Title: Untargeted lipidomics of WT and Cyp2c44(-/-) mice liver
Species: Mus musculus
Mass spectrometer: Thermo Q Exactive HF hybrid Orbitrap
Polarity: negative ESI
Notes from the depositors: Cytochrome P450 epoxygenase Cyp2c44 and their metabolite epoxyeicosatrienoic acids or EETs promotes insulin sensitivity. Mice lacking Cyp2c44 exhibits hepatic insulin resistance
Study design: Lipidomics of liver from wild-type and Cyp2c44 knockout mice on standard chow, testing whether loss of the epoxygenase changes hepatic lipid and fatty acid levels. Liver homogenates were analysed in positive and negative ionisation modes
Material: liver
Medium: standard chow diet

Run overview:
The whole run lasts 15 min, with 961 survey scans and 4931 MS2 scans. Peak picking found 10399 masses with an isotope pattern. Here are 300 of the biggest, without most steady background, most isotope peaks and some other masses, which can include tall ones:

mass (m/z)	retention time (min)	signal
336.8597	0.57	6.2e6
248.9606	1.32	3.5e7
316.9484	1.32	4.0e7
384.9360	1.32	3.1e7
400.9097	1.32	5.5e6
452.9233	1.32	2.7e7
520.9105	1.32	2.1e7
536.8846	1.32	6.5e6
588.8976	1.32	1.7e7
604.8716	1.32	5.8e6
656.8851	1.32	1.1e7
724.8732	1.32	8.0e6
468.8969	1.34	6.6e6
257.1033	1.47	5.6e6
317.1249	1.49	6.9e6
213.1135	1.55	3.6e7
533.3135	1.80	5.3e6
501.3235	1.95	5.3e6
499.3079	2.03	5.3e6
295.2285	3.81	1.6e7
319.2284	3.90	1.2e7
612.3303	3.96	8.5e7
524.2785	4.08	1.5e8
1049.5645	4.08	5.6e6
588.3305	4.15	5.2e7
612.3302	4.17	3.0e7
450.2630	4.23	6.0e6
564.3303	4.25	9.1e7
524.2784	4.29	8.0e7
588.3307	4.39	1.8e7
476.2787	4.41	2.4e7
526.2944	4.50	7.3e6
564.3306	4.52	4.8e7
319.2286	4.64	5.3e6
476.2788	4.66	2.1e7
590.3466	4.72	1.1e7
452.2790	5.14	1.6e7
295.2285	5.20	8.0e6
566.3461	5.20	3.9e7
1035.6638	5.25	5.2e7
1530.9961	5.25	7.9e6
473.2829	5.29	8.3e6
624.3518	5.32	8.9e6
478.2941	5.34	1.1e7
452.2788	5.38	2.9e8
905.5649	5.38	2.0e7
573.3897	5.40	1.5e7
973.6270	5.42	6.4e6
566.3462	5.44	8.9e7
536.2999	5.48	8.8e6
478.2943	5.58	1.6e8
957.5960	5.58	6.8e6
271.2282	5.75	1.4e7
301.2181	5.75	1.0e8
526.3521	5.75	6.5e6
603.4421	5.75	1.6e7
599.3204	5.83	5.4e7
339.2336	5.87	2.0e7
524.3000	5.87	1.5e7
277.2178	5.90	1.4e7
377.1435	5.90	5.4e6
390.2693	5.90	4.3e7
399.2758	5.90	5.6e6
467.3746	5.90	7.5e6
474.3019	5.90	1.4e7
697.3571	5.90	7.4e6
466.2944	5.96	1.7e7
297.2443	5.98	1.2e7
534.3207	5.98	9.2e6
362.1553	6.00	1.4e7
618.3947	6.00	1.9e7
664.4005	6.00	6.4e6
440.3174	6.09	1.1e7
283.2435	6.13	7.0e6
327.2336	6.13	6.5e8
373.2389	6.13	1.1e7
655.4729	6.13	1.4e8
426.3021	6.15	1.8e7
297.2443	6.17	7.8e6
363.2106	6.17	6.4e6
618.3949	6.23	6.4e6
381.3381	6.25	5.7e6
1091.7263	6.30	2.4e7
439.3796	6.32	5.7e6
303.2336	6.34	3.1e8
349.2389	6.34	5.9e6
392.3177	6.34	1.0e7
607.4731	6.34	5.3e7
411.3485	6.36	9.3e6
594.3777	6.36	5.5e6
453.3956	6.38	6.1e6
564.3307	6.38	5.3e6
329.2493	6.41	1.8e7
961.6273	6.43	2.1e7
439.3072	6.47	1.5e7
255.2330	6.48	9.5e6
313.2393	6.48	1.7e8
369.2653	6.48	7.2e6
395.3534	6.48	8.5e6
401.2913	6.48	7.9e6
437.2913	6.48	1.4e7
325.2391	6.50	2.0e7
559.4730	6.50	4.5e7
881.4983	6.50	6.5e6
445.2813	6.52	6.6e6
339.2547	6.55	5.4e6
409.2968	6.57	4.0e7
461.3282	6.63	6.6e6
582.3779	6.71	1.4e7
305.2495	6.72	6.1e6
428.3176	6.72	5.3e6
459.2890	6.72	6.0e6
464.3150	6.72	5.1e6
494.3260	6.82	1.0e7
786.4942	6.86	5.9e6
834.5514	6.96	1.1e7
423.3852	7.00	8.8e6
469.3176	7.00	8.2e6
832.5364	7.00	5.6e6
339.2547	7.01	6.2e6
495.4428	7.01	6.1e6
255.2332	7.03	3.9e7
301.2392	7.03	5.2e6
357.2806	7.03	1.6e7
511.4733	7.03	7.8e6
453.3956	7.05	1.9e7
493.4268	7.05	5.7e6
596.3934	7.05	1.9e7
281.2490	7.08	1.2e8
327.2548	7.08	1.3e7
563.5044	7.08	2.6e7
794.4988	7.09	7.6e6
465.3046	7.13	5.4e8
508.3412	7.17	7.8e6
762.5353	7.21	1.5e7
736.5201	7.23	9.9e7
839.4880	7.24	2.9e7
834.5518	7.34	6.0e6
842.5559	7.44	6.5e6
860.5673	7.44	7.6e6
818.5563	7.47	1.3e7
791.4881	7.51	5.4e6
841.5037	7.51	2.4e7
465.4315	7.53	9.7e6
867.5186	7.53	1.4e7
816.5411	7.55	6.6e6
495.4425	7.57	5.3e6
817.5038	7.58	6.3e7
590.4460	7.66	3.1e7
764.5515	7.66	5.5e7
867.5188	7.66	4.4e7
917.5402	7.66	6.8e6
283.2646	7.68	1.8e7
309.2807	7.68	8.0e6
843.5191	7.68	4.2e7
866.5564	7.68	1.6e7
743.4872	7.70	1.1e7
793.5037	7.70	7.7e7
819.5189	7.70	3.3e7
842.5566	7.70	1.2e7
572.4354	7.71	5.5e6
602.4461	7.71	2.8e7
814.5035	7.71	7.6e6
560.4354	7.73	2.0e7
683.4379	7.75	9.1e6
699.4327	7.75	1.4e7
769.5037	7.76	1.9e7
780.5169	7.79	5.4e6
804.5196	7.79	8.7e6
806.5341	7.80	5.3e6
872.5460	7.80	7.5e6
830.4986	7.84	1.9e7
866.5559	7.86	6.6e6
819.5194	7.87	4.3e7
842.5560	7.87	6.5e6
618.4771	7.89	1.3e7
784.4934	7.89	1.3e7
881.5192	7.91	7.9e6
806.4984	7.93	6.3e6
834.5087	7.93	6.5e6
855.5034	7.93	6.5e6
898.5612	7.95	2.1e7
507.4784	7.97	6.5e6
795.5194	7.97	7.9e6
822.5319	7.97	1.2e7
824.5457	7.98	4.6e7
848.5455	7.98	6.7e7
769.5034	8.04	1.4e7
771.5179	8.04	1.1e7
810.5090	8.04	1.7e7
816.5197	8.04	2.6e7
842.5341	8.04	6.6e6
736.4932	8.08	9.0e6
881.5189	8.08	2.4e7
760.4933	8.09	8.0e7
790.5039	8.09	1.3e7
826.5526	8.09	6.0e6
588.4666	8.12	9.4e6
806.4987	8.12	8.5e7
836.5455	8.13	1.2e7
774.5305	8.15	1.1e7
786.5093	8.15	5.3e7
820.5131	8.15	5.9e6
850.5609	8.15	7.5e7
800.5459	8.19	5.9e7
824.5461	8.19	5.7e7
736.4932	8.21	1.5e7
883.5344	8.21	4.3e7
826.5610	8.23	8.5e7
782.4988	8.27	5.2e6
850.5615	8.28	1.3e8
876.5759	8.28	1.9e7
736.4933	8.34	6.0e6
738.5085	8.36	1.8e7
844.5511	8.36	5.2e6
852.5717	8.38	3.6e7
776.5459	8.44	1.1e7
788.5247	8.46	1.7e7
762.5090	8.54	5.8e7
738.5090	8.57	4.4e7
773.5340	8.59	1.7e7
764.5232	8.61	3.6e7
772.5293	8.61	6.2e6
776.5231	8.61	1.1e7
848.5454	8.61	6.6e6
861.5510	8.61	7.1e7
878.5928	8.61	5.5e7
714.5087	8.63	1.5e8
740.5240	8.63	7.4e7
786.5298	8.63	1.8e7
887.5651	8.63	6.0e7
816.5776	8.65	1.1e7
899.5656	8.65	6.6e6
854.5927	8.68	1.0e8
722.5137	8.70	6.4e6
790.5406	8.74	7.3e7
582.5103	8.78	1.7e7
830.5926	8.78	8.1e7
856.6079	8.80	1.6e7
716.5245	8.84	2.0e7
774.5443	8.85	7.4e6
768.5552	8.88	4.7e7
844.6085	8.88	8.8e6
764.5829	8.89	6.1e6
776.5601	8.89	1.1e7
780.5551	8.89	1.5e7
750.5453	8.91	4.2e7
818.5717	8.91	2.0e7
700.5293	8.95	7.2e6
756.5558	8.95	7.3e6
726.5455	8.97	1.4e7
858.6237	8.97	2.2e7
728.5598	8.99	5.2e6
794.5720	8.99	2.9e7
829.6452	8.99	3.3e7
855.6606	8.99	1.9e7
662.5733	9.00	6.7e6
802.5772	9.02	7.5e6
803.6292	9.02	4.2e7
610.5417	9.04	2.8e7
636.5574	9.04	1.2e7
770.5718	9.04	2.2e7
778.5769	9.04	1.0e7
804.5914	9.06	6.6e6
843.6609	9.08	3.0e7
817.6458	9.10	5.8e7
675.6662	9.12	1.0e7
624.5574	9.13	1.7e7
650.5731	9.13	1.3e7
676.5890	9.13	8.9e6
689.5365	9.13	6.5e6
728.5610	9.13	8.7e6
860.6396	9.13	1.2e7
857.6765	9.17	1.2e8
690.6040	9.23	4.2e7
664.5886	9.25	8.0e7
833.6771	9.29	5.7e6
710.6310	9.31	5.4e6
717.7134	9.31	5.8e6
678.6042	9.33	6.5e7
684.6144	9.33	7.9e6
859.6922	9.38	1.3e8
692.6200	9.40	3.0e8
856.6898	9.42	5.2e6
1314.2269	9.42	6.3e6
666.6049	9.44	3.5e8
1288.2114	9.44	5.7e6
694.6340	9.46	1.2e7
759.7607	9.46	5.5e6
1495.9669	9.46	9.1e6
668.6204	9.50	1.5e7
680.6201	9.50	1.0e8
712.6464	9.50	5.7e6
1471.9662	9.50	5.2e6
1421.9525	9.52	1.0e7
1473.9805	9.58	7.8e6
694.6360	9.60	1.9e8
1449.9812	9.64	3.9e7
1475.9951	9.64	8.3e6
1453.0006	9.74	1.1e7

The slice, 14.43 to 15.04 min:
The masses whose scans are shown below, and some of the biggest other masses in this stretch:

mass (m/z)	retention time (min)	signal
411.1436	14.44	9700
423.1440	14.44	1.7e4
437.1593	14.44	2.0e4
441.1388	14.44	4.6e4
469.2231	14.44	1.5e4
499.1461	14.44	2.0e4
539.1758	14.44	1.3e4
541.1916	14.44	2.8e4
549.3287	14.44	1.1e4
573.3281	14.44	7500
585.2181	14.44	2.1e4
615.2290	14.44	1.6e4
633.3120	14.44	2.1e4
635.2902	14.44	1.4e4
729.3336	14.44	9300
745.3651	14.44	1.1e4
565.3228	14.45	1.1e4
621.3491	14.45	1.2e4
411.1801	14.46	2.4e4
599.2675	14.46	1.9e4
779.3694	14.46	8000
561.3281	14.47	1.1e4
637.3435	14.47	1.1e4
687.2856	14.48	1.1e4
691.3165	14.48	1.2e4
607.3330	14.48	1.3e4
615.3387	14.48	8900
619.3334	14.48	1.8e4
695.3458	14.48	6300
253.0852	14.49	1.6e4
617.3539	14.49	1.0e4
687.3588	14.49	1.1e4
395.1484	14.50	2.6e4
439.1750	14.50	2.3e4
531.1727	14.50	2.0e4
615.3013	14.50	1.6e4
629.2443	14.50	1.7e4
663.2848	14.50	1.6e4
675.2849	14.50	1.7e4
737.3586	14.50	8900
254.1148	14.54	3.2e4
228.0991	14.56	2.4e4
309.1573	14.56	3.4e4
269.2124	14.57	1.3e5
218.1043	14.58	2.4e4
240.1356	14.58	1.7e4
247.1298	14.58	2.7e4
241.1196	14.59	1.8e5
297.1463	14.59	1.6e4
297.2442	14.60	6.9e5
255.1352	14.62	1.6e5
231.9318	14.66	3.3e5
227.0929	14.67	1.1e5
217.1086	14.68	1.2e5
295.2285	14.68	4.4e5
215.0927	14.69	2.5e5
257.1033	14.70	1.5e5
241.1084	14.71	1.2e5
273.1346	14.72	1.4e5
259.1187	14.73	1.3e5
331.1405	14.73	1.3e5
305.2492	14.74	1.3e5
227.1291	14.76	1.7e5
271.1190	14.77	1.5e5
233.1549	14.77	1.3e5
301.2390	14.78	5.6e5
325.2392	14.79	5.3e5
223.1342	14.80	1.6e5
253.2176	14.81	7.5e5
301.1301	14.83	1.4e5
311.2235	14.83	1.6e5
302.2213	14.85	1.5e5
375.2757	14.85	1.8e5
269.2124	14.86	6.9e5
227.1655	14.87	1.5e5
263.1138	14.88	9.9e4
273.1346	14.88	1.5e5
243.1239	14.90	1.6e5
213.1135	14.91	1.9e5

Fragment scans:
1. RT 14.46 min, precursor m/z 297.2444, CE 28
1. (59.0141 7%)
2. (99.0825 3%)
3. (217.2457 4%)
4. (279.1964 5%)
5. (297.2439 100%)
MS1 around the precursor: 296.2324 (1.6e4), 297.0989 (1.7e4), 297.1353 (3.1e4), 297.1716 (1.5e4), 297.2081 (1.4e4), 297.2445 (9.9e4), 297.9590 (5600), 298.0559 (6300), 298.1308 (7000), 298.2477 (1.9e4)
Ion formula C18H33O3-; adduct and structure open. (p = 0.96).
Annotated peaks: 59.0141: C2H3O2- | 99.0825: C6H11O- | 297.2439: C18H33O3- (precursor)

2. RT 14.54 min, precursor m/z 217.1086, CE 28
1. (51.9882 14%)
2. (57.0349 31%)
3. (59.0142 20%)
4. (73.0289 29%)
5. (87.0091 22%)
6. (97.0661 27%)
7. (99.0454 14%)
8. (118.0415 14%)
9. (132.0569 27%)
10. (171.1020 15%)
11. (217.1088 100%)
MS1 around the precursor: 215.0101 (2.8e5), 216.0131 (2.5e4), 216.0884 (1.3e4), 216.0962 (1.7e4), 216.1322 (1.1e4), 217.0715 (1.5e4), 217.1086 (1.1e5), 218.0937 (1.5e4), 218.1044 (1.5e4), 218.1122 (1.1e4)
Ion formula C10H17O5-; adduct and structure open. (p = 0.99).
Annotated peaks: 57.0349: C3H5O- | 59.0142: C2H3O2- | 73.0289: C3H5O2- | 87.0091: C3H3O3- | 97.0661: C6H9O- | 99.0454: C5H7O2- | 171.1020: C9H15O3- (loss of CH2O2) | 217.1088: C10H17O5- (precursor)

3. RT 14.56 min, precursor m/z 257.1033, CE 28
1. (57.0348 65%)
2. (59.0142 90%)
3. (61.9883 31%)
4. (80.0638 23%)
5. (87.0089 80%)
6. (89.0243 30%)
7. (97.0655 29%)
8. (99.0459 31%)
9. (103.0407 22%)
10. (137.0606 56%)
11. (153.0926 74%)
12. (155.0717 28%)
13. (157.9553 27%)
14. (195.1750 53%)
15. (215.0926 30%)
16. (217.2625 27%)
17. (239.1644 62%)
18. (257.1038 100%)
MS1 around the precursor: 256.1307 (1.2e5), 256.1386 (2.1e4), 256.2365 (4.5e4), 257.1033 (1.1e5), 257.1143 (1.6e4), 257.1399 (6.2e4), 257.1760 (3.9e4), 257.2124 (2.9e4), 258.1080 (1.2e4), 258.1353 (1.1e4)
Ion formula C12H17O6-; adduct and structure open. (p = 0.99).
Annotated peaks: 57.0348: C3H5O- | 59.0142: C2H3O2- | 87.0089: C3H3O3- | 89.0243: C3H5O3- | 97.0655: C6H9O- | 99.0459: C5H7O2- | 103.0407: C4H7O3- | 137.0606: C8H9O2- | 153.0926: C9H13O2- | 155.0717: C8H11O3- | 215.0926: C10H15O5- (loss of C2H2O) | 257.1038: C12H17O6- (precursor)

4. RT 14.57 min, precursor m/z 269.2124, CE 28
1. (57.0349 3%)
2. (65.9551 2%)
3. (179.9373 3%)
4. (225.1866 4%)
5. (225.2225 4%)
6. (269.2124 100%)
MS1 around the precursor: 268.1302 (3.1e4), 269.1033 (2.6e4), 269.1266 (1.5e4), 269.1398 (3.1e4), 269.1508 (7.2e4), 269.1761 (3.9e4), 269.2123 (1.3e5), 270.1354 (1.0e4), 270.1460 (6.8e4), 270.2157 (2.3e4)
Ion formula C16H29O3-; adduct and structure open. (p = 0.97).
Annotated peaks: 57.0349: C3H5O- | 225.1866: C14H25O2- (loss of C2H4O) | 225.2225: C15H29O- (loss of CO2) | 269.2124: C16H29O3- (precursor)

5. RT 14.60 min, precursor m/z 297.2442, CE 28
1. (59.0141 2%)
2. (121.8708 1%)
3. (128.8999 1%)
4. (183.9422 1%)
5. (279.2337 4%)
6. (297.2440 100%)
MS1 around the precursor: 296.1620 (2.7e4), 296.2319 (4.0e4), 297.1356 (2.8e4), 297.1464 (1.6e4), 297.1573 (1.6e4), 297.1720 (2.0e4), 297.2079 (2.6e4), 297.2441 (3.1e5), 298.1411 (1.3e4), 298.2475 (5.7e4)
Ion formula C18H33O3-; adduct and structure open. (p = 1.00).
Annotated peaks: 59.0141: C2H3O2- | 279.2337: C18H31O2- (loss of H2O) | 297.2440: C18H33O3- (precursor)

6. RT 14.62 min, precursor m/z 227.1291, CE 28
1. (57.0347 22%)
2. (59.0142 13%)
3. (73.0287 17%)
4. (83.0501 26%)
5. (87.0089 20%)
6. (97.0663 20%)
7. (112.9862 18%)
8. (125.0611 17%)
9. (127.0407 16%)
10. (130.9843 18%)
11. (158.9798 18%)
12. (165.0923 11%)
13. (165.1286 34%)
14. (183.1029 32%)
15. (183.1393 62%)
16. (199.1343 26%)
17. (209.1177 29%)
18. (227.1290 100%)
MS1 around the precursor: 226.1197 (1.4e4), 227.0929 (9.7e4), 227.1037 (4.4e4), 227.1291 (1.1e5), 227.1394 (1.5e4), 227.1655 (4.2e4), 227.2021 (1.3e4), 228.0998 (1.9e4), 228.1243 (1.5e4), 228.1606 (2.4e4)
Ion formula C12H19O4-; adduct and structure open. (p = 1.00).
Annotated peaks: 57.0347: C3H5O- | 59.0142: C2H3O2- | 73.0287: C3H5O2- | 83.0501: C5H7O- | 87.0089: C3H3O3- | 97.0663: C6H9O- | 125.0611: C7H9O2- | 127.0407: C6H7O3- | 165.0923: C10H13O2- (loss of C2H6O2) | 165.1286: C11H17O- (loss of CH2O3) | 183.1029: C10H15O3- (loss of C2H4O) | 183.1393: C11H19O2- (loss of CO2) | 199.1343: C11H19O3- (loss of CO) | 209.1177: C12H17O3- (loss of H2O) | 227.1290: C12H19O4- (precursor)

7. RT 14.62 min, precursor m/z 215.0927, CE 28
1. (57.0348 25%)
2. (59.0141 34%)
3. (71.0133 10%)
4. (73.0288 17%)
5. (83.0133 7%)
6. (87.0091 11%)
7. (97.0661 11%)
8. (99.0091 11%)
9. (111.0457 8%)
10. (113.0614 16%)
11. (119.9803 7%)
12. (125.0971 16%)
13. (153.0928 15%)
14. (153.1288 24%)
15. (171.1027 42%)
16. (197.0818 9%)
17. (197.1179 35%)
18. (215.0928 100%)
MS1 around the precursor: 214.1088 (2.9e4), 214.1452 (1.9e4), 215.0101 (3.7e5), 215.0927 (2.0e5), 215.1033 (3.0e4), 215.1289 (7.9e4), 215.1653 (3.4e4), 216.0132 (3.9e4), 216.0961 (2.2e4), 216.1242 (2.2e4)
Ion formula C10H15O5-; adduct and structure open. (p = 1.00).
Annotated peaks: 57.0348: C3H5O- | 59.0141: C2H3O2- | 71.0133: C3H3O2- | 73.0288: C3H5O2- | 83.0133: C4H3O2- | 87.0091: C3H3O3- | 97.0661: C6H9O- | 99.0091: C4H3O3- | 111.0457: C6H7O2- | 113.0614: C6H9O2- | 125.0971: C8H13O- (loss of C2H2O4) | 153.0928: C9H13O2- (loss of CH2O3) | 171.1027: C9H15O3- (loss of CO2) | 197.0818: C10H13O4- (loss of H2O) | 215.0928: C10H15O5- (precursor)

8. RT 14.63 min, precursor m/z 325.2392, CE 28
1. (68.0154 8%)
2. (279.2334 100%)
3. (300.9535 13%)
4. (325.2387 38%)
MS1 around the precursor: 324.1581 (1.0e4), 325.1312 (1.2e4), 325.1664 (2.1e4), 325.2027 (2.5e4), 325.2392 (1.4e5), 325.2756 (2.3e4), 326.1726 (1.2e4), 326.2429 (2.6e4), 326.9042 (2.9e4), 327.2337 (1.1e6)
Ion formula C19H33O4-; adduct and structure open. (p = 0.95).
Annotated peaks: 279.2334: C18H31O2- (loss of CH2O2) | 325.2387: C19H33O4- (precursor)

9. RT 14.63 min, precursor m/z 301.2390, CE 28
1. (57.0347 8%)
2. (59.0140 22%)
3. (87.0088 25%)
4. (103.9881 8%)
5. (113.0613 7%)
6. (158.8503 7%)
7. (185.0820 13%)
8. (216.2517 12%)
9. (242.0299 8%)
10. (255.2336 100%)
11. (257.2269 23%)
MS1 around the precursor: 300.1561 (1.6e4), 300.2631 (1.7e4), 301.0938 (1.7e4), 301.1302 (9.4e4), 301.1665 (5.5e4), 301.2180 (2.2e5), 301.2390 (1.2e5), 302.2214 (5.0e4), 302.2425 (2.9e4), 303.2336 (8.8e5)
Ion formula C17H33O4-; adduct and structure open. (p = 1.00).
Annotated peaks: 57.0347: C3H5O- | 59.0140: C2H3O2- | 87.0088: C3H3O3- | 113.0613: C6H9O2- | 255.2336: C16H31O2- (loss of CH2O2)

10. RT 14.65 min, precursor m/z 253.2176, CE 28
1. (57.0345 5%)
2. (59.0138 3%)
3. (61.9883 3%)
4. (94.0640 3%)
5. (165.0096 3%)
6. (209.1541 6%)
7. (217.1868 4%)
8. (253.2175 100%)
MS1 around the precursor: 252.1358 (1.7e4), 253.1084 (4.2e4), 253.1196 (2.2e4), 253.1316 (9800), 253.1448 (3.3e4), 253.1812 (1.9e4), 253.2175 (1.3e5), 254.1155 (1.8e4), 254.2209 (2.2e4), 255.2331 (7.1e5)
Ion formula C16H29O2-; adduct and structure open. (p = 0.97).
Annotated peaks: 57.0345: C3H5O- | 59.0138: C2H3O2- | 209.1541: C13H21O2- (loss of C3H8) | 253.2175: C16H29O2- (precursor)

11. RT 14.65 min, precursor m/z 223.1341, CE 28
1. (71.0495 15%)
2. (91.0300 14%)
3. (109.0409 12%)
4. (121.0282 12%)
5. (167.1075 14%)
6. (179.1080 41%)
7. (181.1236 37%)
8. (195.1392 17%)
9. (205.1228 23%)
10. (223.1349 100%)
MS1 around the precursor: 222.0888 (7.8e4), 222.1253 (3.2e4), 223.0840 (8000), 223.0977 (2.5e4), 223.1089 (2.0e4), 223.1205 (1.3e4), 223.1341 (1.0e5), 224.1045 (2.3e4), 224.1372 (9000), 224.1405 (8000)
Ion formula C13H19O3-; adduct and structure open. (p = 1.00).
Annotated peaks: 71.0495: C4H7O- | 167.1075: C10H15O2- (loss of C3H4O) | 179.1080: C11H15O2- (loss of C2H4O) | 181.1236: C11H17O2- (loss of C2H2O) | 195.1392: C12H19O2- (loss of CO) | 205.1228: C13H17O2- (loss of H2O) | 223.1349: C13H19O3- (precursor)

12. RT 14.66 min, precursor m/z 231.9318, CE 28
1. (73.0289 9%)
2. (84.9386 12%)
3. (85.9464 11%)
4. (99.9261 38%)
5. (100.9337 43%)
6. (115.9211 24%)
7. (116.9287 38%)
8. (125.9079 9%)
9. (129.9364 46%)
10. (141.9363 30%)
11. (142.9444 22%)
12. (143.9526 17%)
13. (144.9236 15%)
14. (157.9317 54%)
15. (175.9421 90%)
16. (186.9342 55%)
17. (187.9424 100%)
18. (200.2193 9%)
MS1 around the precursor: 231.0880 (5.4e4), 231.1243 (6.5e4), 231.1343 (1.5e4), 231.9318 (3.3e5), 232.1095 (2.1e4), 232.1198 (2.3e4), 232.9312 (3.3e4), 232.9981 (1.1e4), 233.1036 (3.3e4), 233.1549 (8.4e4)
Reads as inorganic or metal-containing ion. (p = 0.80)

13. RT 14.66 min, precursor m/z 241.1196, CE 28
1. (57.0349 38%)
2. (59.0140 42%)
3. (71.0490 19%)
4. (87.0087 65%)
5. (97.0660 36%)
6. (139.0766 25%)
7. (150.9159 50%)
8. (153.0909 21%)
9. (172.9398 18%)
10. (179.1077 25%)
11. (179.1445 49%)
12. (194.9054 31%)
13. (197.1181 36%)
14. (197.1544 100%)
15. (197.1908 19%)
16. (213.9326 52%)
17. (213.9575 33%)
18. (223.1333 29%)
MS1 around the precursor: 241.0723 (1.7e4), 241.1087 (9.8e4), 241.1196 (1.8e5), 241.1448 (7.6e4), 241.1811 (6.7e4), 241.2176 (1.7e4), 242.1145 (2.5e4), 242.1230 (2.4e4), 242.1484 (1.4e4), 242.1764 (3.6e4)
Best ion formula, uncertain: C11H17N2O4-. The call may need more than this one scan. The spectrum may be mixed.

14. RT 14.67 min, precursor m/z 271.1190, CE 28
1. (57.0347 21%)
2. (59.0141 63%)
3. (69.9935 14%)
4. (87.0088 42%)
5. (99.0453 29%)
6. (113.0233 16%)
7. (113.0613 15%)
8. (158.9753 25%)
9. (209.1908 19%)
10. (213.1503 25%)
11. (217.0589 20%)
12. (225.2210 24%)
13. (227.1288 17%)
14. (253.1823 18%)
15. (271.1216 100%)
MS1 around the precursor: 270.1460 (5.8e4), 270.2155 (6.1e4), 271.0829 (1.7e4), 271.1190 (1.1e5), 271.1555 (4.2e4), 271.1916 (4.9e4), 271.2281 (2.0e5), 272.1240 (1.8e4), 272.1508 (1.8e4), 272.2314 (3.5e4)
Ion formula C13H19O6-; adduct and structure open. (p = 0.98).
Annotated peaks: 57.0347: C3H5O- | 59.0141: C2H3O2- | 87.0088: C3H3O3- | 99.0453: C5H7O2- | 113.0613: C6H9O2- | 227.1288: C12H19O4- (loss of CO2) | 271.1216: C13H19O6- (precursor)

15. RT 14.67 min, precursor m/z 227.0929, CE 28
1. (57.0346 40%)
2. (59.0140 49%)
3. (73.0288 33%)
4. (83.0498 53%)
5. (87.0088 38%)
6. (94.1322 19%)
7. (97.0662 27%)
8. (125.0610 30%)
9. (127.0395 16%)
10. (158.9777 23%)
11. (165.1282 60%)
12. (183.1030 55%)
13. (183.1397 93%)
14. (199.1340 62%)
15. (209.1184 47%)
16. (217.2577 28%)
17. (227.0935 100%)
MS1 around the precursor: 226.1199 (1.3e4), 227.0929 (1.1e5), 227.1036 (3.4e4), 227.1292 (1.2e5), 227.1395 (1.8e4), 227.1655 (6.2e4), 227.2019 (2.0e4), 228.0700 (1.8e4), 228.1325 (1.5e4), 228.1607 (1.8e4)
Best ion formula, uncertain: C11H15O5-. (p = 0.51) The spectrum may be mixed.
Annotated peaks: 57.0346: C3H5O- | 59.0140: C2H3O2- | 73.0288: C3H5O2- | 83.0498: C5H7O- | 87.0088: C3H3O3- | 97.0662: C6H9O- | 125.0610: C7H9O2- | 127.0395: C6H7O3- | 183.1030: C10H15O3- (loss of CO2) | 227.0935: C11H15O5- (precursor)

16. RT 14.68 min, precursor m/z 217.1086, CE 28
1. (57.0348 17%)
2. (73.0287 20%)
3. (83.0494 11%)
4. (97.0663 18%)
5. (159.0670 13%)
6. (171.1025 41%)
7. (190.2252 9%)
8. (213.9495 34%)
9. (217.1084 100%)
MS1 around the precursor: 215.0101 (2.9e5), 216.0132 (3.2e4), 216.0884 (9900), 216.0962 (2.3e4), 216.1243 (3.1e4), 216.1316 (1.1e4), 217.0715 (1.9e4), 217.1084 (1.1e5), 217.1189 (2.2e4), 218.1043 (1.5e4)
Ion formula C10H17O5-; adduct and structure open. (p = 0.98).
Annotated peaks: 57.0348: C3H5O- | 73.0287: C3H5O2- | 83.0494: C5H7O- | 97.0663: C6H9O- | 159.0670: C7H11O4- (loss of C3H6O) | 171.1025: C9H15O3- (loss of CH2O2) | 217.1084: C10H17O5- (precursor)

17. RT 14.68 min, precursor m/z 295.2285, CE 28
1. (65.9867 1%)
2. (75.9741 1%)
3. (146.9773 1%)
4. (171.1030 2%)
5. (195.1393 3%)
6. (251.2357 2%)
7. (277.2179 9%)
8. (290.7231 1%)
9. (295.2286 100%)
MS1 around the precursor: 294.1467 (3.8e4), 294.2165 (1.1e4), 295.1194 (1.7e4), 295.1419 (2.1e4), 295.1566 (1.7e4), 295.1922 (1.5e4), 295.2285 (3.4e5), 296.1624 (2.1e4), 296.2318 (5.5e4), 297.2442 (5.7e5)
Ion formula C18H31O3-; adduct and structure open. (p = 1.00). Class: Fatty Acyls.
Annotated peaks: 171.1030: C9H15O3- | 195.1393: C12H19O2- | 277.2179: C18H29O2- (loss of H2O) | 295.2286: C18H31O3- (precursor)

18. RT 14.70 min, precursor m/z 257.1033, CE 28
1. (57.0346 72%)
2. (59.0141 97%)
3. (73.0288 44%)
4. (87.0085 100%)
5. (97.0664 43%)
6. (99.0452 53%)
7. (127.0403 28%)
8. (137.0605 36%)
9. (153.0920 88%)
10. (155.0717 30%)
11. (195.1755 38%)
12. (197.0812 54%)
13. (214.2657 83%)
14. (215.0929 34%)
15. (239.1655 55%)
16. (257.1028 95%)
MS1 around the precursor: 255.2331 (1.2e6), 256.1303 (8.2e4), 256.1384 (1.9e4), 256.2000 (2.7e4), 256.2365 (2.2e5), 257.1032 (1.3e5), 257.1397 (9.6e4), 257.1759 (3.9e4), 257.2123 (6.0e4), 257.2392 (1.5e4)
Ion formula C12H17O6-; adduct and structure open. (p = 0.99).
Annotated peaks: 57.0346: C3H5O- | 59.0141: C2H3O2- | 73.0288: C3H5O2- | 87.0085: C3H3O3- | 97.0664: C6H9O- | 99.0452: C5H7O2- | 127.0403: C6H7O3- | 137.0605: C8H9O2- | 153.0920: C9H13O2- | 155.0717: C8H11O3- | 215.0929: C10H15O5- (loss of C2H2O) | 257.1028: C12H17O6- (precursor)

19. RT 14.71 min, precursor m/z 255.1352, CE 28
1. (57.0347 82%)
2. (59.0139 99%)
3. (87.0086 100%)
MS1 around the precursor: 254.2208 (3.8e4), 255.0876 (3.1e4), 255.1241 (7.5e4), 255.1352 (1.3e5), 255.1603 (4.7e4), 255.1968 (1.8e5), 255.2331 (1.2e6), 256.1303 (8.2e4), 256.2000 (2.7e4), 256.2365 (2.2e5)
Best ion formula, uncertain: C12H19N2O4-. (p = 0.88) The spectrum may be mixed.
Annotated peaks: 57.0347: C3H5O- | 59.0139: C2H3O2- | 87.0086: C3H3O3-

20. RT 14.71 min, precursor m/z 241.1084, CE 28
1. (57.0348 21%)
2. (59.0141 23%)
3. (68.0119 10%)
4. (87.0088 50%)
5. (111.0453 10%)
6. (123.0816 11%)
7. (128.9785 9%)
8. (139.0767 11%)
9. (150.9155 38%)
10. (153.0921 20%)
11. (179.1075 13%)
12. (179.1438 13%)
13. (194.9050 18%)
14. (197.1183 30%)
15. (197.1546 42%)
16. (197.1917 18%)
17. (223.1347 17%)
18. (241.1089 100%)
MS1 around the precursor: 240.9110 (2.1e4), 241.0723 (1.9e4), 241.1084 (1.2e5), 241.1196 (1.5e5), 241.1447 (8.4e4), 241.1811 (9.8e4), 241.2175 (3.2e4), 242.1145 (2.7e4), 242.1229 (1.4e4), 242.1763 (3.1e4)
Best ion formula, uncertain: C12H17O5-. (p = 0.51) The spectrum may be mixed.
Annotated peaks: 57.0348: C3H5O- | 59.0141: C2H3O2- | 87.0088: C3H3O3- | 111.0453: C6H7O2- | 123.0816: C8H11O- | 139.0767: C8H11O2- | 153.0921: C9H13O2- (loss of C3H4O3) | 179.1075: C11H15O2- (loss of CH2O3) | 197.1183: C11H17O3- (loss of CO2) | 241.1089: C12H17O5- (precursor)

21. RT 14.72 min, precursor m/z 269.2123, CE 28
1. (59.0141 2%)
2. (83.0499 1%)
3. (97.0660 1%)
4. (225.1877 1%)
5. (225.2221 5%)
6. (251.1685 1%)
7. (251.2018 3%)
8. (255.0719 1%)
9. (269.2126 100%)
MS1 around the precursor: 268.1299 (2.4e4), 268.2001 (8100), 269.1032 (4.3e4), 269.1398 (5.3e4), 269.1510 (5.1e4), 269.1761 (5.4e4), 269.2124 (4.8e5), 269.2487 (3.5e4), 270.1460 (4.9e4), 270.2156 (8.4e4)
Ion formula C16H29O3-; adduct and structure open. (p = 1.00). Class: Fatty Acyls.
Annotated peaks: 59.0141: C2H3O2- | 83.0499: C5H7O- | 97.0660: C6H9O- | 225.2221: C15H29O- (loss of CO2) | 251.2018: C16H27O2- (loss of H2O) | 269.2126: C16H29O3- (precursor)

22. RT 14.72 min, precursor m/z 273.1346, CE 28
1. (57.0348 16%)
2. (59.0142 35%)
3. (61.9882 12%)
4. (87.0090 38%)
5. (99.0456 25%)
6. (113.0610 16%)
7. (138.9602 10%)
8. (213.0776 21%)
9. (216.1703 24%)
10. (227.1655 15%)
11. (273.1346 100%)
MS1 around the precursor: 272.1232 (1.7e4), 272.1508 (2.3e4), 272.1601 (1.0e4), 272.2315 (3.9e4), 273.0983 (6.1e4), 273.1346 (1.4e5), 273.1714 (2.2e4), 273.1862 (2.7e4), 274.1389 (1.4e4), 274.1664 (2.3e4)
Ion formula C13H21O6-; adduct and structure open. (p = 0.99).
Annotated peaks: 57.0348: C3H5O- | 59.0142: C2H3O2- | 87.0090: C3H3O3- | 99.0456: C5H7O2- | 113.0610: C6H9O2- | 213.0776: C10H13O5- (loss of C3H8O) | 273.1346: C13H21O6- (precursor)

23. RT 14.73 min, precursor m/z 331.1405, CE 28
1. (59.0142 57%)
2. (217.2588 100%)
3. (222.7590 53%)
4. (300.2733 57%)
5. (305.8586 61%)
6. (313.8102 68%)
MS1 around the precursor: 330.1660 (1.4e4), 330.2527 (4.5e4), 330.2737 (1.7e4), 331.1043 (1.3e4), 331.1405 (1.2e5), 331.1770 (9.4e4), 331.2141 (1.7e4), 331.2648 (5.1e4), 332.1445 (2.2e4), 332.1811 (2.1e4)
Best ion formula, uncertain: C15H23O8-. This scan alone may not settle the call. The spectrum may be mixed.

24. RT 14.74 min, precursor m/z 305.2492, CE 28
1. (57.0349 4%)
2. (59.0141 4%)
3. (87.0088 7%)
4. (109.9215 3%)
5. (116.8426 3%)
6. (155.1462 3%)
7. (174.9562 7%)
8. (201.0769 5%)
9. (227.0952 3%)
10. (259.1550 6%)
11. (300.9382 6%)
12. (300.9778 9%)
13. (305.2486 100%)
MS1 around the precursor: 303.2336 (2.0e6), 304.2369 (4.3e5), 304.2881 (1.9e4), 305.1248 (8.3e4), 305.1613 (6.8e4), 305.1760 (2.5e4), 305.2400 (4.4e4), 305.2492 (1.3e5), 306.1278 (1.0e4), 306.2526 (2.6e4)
Best ion formula, uncertain: C20H33O2-. The spectrum may be mixed.

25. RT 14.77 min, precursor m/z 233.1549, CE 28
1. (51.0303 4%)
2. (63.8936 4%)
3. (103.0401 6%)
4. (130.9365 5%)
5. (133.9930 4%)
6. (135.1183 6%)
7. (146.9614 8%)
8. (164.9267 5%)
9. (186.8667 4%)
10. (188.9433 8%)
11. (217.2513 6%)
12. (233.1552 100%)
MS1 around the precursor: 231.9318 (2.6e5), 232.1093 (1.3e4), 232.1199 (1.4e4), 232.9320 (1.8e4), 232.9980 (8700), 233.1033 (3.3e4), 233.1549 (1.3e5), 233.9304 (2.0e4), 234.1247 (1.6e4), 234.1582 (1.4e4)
Ion formula C15H21O2-; adduct and structure open. This scan alone may not settle the call.

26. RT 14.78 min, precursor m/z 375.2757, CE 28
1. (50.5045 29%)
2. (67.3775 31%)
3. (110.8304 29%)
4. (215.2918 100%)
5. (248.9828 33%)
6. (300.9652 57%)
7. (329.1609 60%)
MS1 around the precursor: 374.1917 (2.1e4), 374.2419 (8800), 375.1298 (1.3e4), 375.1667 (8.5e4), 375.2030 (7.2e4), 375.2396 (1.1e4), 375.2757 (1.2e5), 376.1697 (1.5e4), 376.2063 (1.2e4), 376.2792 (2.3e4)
Best ion formula, uncertain: C20H39O6-. Much of the strong signal is not assigned to this ion. The spectrum may be mixed.

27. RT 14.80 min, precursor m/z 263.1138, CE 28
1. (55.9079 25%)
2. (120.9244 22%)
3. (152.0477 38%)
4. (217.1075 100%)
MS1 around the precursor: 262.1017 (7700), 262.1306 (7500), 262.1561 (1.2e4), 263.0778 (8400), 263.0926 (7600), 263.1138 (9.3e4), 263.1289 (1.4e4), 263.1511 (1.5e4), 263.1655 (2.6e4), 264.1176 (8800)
Ion formula C11H19O7-; adduct and structure open. (p = 0.93).
Annotated peaks: 152.0477: C8H8O3-• | 217.1075: C10H17O5- (loss of CH2O2)

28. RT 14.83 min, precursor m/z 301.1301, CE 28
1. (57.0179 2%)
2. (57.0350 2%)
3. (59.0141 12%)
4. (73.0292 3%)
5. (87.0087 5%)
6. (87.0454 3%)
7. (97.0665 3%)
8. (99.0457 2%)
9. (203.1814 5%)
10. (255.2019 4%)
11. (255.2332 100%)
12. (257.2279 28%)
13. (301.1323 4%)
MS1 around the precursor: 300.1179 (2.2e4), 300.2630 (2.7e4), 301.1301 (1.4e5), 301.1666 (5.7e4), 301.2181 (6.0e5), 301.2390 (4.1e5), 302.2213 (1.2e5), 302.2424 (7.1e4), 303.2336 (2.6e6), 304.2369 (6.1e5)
Best ion formula, uncertain: C14H21O7-. The call may need more than this one scan. Much of the strong signal is not assigned to this ion. The spectrum may be mixed.

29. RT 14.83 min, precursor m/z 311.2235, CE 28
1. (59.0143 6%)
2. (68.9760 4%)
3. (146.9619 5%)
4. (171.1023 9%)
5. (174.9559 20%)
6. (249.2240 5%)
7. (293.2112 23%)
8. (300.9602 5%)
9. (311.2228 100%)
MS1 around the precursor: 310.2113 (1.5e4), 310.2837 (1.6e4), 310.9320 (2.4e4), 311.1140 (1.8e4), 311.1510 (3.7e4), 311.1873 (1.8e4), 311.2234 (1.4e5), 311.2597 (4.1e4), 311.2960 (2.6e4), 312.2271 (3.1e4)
Best ion formula, uncertain: C18H31O4-. The spectrum may be mixed.

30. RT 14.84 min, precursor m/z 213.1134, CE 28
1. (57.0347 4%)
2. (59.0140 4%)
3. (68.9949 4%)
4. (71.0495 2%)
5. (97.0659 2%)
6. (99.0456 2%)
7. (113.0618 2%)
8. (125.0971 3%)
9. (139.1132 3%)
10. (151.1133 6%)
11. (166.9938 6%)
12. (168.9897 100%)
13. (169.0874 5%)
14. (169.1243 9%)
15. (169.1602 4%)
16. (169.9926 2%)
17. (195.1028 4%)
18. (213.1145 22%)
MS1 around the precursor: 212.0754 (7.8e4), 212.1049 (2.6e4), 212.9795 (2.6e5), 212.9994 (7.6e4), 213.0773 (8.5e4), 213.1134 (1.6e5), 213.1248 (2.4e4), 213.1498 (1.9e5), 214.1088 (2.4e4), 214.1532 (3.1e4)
Ion formula C11H17O4-; adduct and structure open. This scan alone may not settle the call. Much of the strong signal is not assigned to this ion. The spectrum may be mixed.

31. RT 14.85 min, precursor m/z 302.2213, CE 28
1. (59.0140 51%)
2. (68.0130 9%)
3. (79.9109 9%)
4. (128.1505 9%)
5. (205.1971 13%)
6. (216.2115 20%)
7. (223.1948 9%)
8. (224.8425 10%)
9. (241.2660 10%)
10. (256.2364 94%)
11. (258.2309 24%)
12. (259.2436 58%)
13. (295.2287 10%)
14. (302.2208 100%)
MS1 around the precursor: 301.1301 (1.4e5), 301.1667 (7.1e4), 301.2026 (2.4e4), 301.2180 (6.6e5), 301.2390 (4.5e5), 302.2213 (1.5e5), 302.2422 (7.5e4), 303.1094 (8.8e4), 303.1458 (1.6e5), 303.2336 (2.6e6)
Ion formula C20H29O2-; adduct and structure open. The selected precursor is its M+1 isotope peak.

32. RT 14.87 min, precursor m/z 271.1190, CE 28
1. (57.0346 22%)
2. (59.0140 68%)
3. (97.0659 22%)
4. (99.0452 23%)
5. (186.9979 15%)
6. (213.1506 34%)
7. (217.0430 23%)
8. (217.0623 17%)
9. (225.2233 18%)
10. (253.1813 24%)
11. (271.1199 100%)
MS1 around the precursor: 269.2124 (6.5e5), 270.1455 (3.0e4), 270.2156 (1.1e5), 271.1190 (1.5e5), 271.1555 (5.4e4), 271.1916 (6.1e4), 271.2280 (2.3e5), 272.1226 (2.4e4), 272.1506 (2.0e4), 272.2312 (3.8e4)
Best ion formula, uncertain: C13H19O6-. (p = 0.58) The spectrum may be mixed.
Annotated peaks: 57.0346: C3H5O- | 59.0140: C2H3O2- | 97.0659: C6H9O- | 99.0452: C5H7O2- | 271.1199: C13H19O6- (precursor)

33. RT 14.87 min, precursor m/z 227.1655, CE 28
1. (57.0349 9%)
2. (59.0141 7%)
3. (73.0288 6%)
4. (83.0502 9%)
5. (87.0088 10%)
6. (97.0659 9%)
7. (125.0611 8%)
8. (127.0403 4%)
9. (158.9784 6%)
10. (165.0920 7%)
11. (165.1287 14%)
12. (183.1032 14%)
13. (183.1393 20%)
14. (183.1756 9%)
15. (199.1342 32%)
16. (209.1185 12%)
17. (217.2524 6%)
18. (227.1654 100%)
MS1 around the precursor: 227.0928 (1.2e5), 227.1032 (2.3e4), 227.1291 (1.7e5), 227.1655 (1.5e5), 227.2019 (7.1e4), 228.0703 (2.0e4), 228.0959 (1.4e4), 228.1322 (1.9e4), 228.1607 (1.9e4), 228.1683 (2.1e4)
Best ion formula, uncertain: C13H23O3-. (p = 0.88) The spectrum may be mixed.
Annotated peaks: 57.0349: C3H5O- | 59.0141: C2H3O2- | 73.0288: C3H5O2- | 83.0502: C5H7O- | 87.0088: C3H3O3- | 97.0659: C6H9O- | 125.0611: C7H9O2- | 127.0403: C6H7O3- | 165.0920: C10H13O2- | 165.1287: C11H17O- (loss of C2H6O2) | 183.1032: C10H15O3- (loss of C3H8) | 183.1393: C11H19O2- (loss of C2H4O) | 183.1756: C12H23O- (loss of CO2) | 199.1342: C11H19O3- (loss of C2H4) | 227.1654: C13H23O3- (precursor)

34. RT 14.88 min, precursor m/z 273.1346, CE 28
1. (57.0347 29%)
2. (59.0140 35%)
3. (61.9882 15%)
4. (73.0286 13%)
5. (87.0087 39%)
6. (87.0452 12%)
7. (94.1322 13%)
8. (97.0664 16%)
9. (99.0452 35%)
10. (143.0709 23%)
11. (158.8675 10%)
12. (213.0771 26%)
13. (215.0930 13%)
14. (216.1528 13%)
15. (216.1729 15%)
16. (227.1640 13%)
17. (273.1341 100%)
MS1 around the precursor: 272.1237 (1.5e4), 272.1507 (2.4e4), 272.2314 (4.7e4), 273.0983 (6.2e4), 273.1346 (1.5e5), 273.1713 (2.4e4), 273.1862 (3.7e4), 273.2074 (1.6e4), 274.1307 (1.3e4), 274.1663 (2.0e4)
Best ion formula, uncertain: C13H21O6-. (p = 0.78) The spectrum may be mixed.
Annotated peaks: 57.0347: C3H5O- | 59.0140: C2H3O2- | 87.0087: C3H3O3- | 87.0452: C4H7O2- | 97.0664: C6H9O- | 99.0452: C5H7O2- | 143.0709: C7H11O3- | 213.0771: C10H13O5- (loss of C3H8O) | 215.0930: C10H15O5- (loss of C3H6O) | 273.1341: C13H21O6- (precursor)

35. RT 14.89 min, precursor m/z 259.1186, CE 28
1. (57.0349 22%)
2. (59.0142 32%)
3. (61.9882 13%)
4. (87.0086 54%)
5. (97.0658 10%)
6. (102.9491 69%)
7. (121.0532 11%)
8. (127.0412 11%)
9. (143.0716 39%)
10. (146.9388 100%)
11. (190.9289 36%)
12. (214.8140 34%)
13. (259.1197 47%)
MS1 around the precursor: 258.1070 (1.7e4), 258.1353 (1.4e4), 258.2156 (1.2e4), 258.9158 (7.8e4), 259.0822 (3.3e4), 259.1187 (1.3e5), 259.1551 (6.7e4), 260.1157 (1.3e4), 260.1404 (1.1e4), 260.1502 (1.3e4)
Ion formula C12H19O6-; adduct and structure open. Another ion of the same compound would help confirm this. The spectrum may be mixed.

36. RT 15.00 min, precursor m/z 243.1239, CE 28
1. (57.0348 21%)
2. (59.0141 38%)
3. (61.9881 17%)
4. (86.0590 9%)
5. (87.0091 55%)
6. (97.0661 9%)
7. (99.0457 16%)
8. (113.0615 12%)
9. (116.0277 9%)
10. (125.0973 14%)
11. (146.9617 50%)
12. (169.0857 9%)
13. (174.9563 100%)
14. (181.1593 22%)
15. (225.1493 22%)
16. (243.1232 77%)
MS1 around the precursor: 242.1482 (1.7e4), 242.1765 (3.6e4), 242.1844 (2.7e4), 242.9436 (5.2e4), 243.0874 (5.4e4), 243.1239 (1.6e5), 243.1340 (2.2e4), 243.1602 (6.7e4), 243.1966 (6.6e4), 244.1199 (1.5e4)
Best ion formula, uncertain: C12H19O5-. The spectrum may be mixed.

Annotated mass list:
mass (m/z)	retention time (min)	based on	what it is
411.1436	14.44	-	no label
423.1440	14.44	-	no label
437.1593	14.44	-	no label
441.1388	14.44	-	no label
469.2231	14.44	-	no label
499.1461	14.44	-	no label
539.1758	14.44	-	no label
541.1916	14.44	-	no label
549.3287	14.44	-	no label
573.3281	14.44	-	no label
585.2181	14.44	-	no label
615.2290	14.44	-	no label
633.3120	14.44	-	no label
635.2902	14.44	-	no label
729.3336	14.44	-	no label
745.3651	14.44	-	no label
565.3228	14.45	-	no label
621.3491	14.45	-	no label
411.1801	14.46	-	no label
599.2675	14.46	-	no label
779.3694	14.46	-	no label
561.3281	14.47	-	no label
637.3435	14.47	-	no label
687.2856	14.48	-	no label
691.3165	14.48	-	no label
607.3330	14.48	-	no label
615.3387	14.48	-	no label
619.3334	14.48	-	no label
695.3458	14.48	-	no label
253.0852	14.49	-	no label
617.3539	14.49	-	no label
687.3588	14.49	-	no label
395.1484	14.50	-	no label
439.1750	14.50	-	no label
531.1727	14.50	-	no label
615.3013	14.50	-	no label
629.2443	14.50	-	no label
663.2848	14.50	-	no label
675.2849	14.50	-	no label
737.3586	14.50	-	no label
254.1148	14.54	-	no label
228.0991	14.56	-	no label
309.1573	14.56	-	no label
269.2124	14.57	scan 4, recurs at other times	C16H29O3- (perhaps background, or a peak's tail)
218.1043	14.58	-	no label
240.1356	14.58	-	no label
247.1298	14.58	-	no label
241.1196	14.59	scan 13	tentatively C11H17N2O4- (the spectrum may be mixed)
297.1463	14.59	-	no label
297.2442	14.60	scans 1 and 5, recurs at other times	C18H33O3- (perhaps background, or a peak's tail)
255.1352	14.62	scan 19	tentatively C12H19N2O4- (the spectrum may be mixed)
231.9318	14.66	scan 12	probably an inorganic or metal-containing ion
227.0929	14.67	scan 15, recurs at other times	tentatively C11H15O5- (the spectrum may be mixed) (perhaps background, or a peak's tail)
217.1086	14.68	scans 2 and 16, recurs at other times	C10H17O5- (perhaps background, or a peak's tail)
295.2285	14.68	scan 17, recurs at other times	C18H31O3- (perhaps background, or a peak's tail)
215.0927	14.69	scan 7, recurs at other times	C10H15O5- (perhaps background, or a peak's tail)
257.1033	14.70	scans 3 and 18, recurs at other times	C12H17O6- (perhaps background, or a peak's tail)
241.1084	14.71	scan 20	tentatively C12H17O5- (the spectrum may be mixed)
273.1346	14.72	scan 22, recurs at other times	C13H21O6- (perhaps background, or a peak's tail)
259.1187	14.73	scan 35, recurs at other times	probably C12H19O6- (the spectrum may be mixed) (perhaps background, or a peak's tail)
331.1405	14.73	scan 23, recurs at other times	tentatively C15H23O8- (the spectrum may be mixed) (perhaps background, or a peak's tail)
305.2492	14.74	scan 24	tentatively C20H33O2- (the spectrum may be mixed)
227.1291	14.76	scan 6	C12H19O4-
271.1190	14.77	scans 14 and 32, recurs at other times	C13H19O6- (perhaps background, or a peak's tail)
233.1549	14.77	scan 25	probably C15H21O2-
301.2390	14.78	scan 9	C17H33O4-
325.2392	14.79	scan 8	C19H33O4-
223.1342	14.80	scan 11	C13H19O3-
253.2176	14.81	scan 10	C16H29O2-
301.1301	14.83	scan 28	tentatively C14H21O7- (the spectrum may be mixed)
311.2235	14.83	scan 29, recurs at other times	tentatively C18H31O4- (the spectrum may be mixed) (perhaps background, or a peak's tail)
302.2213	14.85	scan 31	perhaps an isotope peak of C20H29O2-
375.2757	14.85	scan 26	tentatively C20H39O6- (the spectrum may be mixed)
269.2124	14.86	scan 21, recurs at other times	C16H29O3- (perhaps background, or a peak's tail)
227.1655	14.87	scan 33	tentatively C13H23O3- (the spectrum may be mixed)
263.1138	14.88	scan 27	C11H19O7-
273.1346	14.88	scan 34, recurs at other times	tentatively C13H21O6- (the spectrum may be mixed) (perhaps background, or a peak's tail)
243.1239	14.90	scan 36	tentatively C12H19O5- (the spectrum may be mixed)
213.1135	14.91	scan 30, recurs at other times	probably C11H17O4- (the spectrum may be mixed) (perhaps background, or a peak's tail)